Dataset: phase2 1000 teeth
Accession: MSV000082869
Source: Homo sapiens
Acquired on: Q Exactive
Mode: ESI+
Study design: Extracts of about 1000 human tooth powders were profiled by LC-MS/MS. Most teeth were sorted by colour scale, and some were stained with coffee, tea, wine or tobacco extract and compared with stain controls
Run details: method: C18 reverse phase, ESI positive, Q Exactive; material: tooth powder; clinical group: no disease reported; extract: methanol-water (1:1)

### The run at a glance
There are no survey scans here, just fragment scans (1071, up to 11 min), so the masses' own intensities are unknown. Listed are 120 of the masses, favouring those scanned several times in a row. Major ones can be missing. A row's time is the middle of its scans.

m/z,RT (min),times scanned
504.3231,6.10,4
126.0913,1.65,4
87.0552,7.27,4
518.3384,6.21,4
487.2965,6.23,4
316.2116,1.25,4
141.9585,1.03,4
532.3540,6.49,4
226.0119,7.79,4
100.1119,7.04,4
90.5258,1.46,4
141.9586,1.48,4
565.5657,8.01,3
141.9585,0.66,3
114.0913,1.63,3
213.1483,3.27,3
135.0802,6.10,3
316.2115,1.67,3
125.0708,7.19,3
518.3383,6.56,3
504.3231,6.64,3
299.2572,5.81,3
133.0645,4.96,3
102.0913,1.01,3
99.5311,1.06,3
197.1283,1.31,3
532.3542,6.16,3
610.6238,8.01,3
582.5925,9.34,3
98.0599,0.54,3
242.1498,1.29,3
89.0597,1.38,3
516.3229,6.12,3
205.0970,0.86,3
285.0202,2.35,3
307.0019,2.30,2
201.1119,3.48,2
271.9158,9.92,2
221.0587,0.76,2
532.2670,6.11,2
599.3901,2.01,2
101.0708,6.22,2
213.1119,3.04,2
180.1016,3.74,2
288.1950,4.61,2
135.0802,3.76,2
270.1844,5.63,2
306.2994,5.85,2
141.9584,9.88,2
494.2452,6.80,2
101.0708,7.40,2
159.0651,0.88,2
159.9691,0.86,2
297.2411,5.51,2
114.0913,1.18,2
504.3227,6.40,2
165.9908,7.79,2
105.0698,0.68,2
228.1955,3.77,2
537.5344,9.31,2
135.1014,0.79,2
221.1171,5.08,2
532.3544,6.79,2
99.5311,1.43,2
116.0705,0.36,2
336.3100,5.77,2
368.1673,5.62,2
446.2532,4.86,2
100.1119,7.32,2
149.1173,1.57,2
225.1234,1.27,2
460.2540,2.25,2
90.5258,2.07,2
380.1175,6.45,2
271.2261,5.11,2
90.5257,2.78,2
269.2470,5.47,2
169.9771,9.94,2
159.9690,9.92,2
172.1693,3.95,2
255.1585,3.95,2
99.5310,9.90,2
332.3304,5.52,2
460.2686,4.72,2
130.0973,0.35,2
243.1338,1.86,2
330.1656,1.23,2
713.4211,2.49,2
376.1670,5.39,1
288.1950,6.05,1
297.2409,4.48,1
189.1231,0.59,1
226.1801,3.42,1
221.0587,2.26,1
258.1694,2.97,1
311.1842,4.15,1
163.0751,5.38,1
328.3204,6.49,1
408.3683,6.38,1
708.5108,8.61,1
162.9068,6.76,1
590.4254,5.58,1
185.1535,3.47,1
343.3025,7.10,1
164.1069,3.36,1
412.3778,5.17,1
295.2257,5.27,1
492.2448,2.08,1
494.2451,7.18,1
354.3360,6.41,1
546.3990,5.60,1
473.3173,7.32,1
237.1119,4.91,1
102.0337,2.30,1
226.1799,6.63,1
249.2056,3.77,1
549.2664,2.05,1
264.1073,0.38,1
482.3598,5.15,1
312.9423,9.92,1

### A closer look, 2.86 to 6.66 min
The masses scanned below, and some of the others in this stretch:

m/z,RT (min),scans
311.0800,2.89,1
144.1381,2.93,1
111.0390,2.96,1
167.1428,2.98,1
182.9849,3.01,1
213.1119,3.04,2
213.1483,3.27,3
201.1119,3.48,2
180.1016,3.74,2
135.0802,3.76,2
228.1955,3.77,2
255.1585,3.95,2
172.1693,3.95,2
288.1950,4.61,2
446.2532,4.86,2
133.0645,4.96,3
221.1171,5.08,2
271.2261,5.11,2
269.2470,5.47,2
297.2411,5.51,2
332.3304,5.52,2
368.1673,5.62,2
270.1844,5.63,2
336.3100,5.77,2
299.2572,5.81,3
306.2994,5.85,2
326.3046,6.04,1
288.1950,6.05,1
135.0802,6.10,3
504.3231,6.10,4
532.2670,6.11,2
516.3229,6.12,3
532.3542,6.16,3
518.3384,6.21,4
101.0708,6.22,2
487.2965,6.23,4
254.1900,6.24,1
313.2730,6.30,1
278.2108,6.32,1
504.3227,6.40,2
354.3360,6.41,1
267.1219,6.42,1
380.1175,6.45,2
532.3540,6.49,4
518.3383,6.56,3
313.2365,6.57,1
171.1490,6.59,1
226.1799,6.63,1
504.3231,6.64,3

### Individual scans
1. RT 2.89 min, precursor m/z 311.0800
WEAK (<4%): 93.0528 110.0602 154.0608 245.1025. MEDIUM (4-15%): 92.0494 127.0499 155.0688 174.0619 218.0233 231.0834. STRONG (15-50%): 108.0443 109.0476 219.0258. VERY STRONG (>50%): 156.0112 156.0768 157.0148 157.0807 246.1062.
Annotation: Likely Sulfadimethoxine, COc1cc(NS(=O)(=O)c2ccc(N)cc2)nc(OC)n1 (C12H14N4O4S, [M+H]+). (p = 0.71).
Peaks:
92.0494 C6H6N+ (*c1ccc(N)cc1)
108.0443 C6H6NO+
127.0499 C5H7N2O2+
156.0112 C6H6NO2S+ (*S(=O)(=O)c1ccc(N)cc1)
156.0768 C6H10N3O2+ (*Nc1cc(OC)nc(OC)n1)
218.0233 C6H8N3O4S+ (*S(=O)(=O)Nc1cc(OC)nc(OC)n1)
Possible structures for C12H14N4O4S [M+H]+ (probability):
71% Sulfadimethoxine, COc1cc(NS(=O)(=O)c2ccc(N)cc2)nc(OC)n1
17% sulphamoprine, COc1cc(OC)nc(NS(=O)(=O)c2ccc(N)cc2)n1
6% Sulfadoxine, COc1ncnc(NS(=O)(=O)c2ccc(N)cc2)c1OC
6% something else

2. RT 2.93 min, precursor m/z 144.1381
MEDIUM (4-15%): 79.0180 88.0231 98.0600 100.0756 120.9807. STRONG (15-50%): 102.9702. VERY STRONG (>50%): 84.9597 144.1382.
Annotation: Ion formula C8H18NO+; adduct and structure open. This scan alone may not settle the call. Much of the strong signal is not assigned to this ion.

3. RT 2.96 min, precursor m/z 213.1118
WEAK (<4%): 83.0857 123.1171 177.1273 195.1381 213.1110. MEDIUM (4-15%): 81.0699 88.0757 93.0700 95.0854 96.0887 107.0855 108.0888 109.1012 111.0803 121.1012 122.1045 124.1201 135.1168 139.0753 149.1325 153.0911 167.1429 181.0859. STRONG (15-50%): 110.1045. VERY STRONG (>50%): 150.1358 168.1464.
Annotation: Ion formula C11H17O4+; adduct and structure open. This scan alone may not settle the call. Much of the strong signal is not assigned to this ion.

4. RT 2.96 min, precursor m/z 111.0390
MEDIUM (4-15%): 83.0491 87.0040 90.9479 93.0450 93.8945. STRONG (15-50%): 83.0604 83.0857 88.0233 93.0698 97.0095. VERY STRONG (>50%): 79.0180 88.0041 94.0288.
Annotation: Not annotated.

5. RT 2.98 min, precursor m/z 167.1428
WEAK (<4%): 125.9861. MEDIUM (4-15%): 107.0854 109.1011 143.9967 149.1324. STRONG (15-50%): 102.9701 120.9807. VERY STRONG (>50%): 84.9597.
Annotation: Ion formula C11H19O+; adduct and structure open. Much of the strong signal is not assigned to this ion.

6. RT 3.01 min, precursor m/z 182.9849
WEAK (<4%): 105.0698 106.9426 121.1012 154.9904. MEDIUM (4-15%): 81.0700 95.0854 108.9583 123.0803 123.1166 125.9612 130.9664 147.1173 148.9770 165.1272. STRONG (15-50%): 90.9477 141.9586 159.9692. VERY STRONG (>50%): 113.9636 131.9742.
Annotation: Reads as inorganic or metal-containing ion. This scan alone may not settle the call. (p = 0.78)

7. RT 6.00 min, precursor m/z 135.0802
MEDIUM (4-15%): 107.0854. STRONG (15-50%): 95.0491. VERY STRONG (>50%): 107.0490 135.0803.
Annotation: Ion formula C9H11O+; adduct and structure open. (p = 1.00).
Peaks:
95.0491 C6H7O+
107.0490 C7H7O+
107.0854 C8H11+
135.0803 C9H11O+ precursor

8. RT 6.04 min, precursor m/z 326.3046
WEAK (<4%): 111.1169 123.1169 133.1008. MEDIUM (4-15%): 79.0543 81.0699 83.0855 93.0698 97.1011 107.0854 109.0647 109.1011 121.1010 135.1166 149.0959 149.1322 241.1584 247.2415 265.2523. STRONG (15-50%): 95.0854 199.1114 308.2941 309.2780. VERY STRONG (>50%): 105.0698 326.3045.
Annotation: Lipid NAE 18:1 (C20H39NO2, [M+H]+); chains and positions are not fixed. (p = 0.96).
Peaks:
79.0543 C6H7+
81.0699 C6H9+
83.0855 C6H11+
93.0698 C7H9+
95.0854 C7H11+
97.1011 C7H13+
105.0698 C8H9+
107.0854 C8H11+
109.0647 C7H9O+
109.1011 C8H13+
121.1010 C9H13+
133.1008 C10H13+
135.1166 C10H15+
149.0959 C10H13O+
149.1322 C11H17+
247.2415 C18H31+
265.2523 C18H33O+
308.2941 C20H38NO+
309.2780 C20H37O2+
326.3045 C20H40NO2+ precursor

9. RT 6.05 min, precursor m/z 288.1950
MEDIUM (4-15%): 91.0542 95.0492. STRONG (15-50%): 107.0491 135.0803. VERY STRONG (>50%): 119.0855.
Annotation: Ion formula C18H26NO2+; adduct and structure open. (p = 1.00). Likely class: Benzene and substituted derivatives.
Peaks:
91.0542 C7H7+
95.0492 C6H7O+
107.0491 C7H7O+
119.0855 C9H11+
135.0803 C9H11O+

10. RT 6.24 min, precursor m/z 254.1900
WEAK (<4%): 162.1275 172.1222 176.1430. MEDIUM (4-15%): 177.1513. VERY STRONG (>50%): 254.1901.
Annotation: Ion formula C18H24N+; adduct and structure open. (p = 0.97).
Peaks:
162.1275 C11H16N+
176.1430 C12H18N+
177.1513 C12H19N+•
254.1901 C18H24N+ precursor

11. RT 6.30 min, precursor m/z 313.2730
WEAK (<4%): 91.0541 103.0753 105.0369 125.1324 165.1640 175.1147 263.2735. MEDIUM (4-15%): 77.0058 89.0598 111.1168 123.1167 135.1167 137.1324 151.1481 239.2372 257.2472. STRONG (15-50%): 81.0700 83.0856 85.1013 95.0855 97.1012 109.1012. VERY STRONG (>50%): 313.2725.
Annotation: Ion formula C19H37O3+; adduct and structure open. (p = 1.00).
Peaks:
81.0700 C6H9+
83.0856 C6H11+
85.1013 C6H13+
91.0541 C7H7+
95.0855 C7H11+
97.1012 C7H13+
103.0753 C5H11O2+
109.1012 C8H13+
111.1168 C8H15+
123.1167 C9H15+
125.1324 C9H17+
135.1167 C10H15+
137.1324 C10H17+
151.1481 C11H19+
165.1640 C12H21+
239.2372 C16H31O+
257.2472 C16H33O2+
313.2725 C19H37O3+ precursor

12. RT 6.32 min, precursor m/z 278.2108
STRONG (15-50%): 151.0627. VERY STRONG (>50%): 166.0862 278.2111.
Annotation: Best structure, with high confidence: 2-Ethylhexyl 4-(dimethylamino)benzoate, CCCCC(CC)COC(=O)c1ccc(N(C)C)cc1 (C17H27NO2, [M+H]+). (p = 0.93). Likely class: Benzene and substituted derivatives.
Peaks:
151.0627 C8H9NO2+•
166.0862 C9H12NO2+ (*OC(=O)c1ccc(N(C)C)cc1)
278.2111 C17H28NO2+ precursor
Possible structures for C17H27NO2 [M+H]+ (probability):
93% 2-Ethylhexyl 4-(dimethylamino)benzoate, CCCCC(CC)COC(=O)c1ccc(N(C)C)cc1
7% something else

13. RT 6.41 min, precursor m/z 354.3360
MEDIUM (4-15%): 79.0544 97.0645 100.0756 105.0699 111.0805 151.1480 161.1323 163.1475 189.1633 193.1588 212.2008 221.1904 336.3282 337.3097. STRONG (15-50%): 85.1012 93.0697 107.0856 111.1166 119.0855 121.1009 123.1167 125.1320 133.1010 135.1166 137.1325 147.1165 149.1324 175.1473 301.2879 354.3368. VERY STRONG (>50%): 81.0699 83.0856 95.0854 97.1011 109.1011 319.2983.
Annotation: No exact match. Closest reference: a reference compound, NCCCCCCCCCCCCCCCC(=O)C1CCCCC1 ([M+H]+ 338.3417), shifted by +15.9949 (+O). Formula C22H43NO2, [M+H]+. The scaffold is a hypothesis.
Peaks:
81.0699 C6H9+
83.0856 C6H11+
85.1012 C6H13+
93.0697 C7H9+
95.0854 C7H11+
97.0645 C6H9O+
97.1011 C7H13+
100.0756 C5H10NO+
107.0856 C8H11+
109.1011 C8H13+
111.0805 C7H11O+
111.1166 C8H15+
121.1009 C9H13+
123.1167 C9H15+
125.1320 C9H17+
135.1166 C10H15+
149.1324 C11H17+
163.1475 C12H19+
319.2983 C22H39O+
337.3097 C22H41O2+
354.3368 C22H44NO2+ precursor

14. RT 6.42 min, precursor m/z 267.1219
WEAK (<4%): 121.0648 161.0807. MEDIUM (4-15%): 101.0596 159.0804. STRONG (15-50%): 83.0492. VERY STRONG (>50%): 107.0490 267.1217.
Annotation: Ion formula C14H19O5+; adduct and structure open. (p = 0.99).
Peaks:
83.0492 C5H7O+
101.0596 C5H9O2+
107.0490 C7H7O+
159.0804 C11H11O+
267.1217 C14H19O5+ precursor

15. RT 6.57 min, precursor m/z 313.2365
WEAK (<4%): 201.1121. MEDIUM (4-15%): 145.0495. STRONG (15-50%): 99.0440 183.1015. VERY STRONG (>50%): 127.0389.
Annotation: C18H33O4+; most likely C18H32O4 as [M+H]+. No structure assigned. (p = 0.94). Likely class: Fatty Acyls.
Peaks:
99.0440 C5H7O2+
127.0389 C6H7O3+
145.0495 C6H9O4+
183.1015 C10H15O3+

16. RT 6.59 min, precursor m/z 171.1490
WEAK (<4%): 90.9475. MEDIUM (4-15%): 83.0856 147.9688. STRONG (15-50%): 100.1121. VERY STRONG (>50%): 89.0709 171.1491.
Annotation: C9H19N2O+; most likely C9H18N2O as [M+H]+. No structure assigned. (p = 0.97).
Peaks:
83.0856 C6H11+
89.0709 C3H9N2O+
100.1121 C6H14N+
171.1491 C9H19N2O+ precursor
Possible structures for C9H18N2O [M+H]+ (probability):
24% 1-Cyclohexyl-3-ethylurea, CCNC(=O)NC1CCCCC1
7% 2-amino-N-cyclohexylpropanamide, CC(N)C(=O)NC1CCCCC1
69% something else

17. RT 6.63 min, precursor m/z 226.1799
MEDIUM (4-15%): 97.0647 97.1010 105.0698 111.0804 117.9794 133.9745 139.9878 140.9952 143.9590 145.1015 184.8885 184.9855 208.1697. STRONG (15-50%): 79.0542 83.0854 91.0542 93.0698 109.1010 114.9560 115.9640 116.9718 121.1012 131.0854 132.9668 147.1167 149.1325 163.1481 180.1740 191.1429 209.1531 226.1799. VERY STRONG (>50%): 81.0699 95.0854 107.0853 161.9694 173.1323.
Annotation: C13H24NO2+; most likely C13H23NO2 as [M+H]+. No structure assigned. (p = 0.74).
Peaks:
79.0542 C6H7+
81.0699 C6H9+
83.0854 C6H11+
91.0542 C7H7+
93.0698 C7H9+
95.0854 C7H11+
97.0647 C6H9O+
97.1010 C7H13+
105.0698 C8H9+
107.0853 C8H11+
109.1010 C8H13+
111.0804 C7H11O+
121.1012 C9H13+
131.0854 C10H11+
145.1015 C11H13+
147.1167 C11H15+
149.1325 C11H17+
163.1481 C12H19+
173.1323 C13H17+
180.1740 C12H22N+
191.1429 C13H19O+
208.1697 C13H22NO+
209.1531 C13H21O2+
226.1799 C13H24NO2+ precursor

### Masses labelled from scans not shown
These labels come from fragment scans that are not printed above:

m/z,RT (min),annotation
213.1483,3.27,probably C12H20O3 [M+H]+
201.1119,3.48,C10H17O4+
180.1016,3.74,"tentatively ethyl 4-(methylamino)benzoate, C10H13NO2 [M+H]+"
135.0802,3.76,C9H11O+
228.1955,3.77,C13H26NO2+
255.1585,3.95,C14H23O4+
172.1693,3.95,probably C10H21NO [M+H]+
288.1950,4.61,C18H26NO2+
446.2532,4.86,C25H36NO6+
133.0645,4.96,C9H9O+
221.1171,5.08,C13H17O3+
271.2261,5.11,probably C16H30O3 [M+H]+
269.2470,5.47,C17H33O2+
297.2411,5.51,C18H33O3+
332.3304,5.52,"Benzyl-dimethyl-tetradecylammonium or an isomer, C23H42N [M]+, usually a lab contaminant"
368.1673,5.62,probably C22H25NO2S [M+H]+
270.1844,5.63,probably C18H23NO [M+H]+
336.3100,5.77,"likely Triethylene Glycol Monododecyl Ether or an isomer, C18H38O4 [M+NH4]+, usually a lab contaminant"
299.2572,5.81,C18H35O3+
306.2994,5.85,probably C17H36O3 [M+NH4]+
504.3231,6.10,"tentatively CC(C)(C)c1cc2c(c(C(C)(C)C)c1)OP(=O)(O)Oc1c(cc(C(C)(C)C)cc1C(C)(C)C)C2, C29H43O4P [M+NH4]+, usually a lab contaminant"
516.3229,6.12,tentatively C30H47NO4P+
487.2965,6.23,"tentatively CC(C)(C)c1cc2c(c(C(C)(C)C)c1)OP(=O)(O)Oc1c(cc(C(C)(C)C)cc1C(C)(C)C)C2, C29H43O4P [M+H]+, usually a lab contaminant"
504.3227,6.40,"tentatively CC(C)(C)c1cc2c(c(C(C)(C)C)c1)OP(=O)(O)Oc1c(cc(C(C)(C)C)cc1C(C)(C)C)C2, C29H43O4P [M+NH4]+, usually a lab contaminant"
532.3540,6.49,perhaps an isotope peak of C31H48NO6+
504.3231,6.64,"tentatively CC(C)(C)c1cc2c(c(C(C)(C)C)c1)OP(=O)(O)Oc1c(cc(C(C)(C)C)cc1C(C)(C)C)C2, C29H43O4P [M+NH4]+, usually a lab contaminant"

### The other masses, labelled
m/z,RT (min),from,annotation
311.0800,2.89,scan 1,"likely Sulfadimethoxine, C12H14N4O4S [M+H]+, often an added standard"
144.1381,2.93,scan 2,probably C8H18NO+ (the spectrum may be mixed)
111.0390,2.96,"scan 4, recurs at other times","no label (perhaps background, or a peak's tail)"
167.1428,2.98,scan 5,probably C11H19O+ (the spectrum may be mixed)
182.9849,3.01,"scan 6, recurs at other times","probably an inorganic or metal-containing ion (perhaps background, or a peak's tail)"
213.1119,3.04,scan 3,probably C11H17O4+ (the spectrum may be mixed)
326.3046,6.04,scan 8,"NAE 18:1, C20H39NO2 [M+H]+"
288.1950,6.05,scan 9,C18H26NO2+
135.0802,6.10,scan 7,C9H11O+
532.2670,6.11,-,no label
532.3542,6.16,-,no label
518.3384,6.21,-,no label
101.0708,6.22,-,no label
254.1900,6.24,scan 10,C18H24N+
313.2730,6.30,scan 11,C19H37O3+
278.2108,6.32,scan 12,"2-Ethylhexyl 4-(dimethylamino)benzoate, C17H27NO2 [M+H]+"
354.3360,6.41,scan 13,probably C22H43NO2 [M+H]+
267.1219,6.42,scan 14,C14H19O5+
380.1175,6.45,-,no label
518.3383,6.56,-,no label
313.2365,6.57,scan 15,probably C18H32O4 [M+H]+
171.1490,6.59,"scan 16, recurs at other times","probably C9H18N2O [M+H]+ (perhaps background, or a peak's tail)"
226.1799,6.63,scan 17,probably C13H23NO2 [M+H]+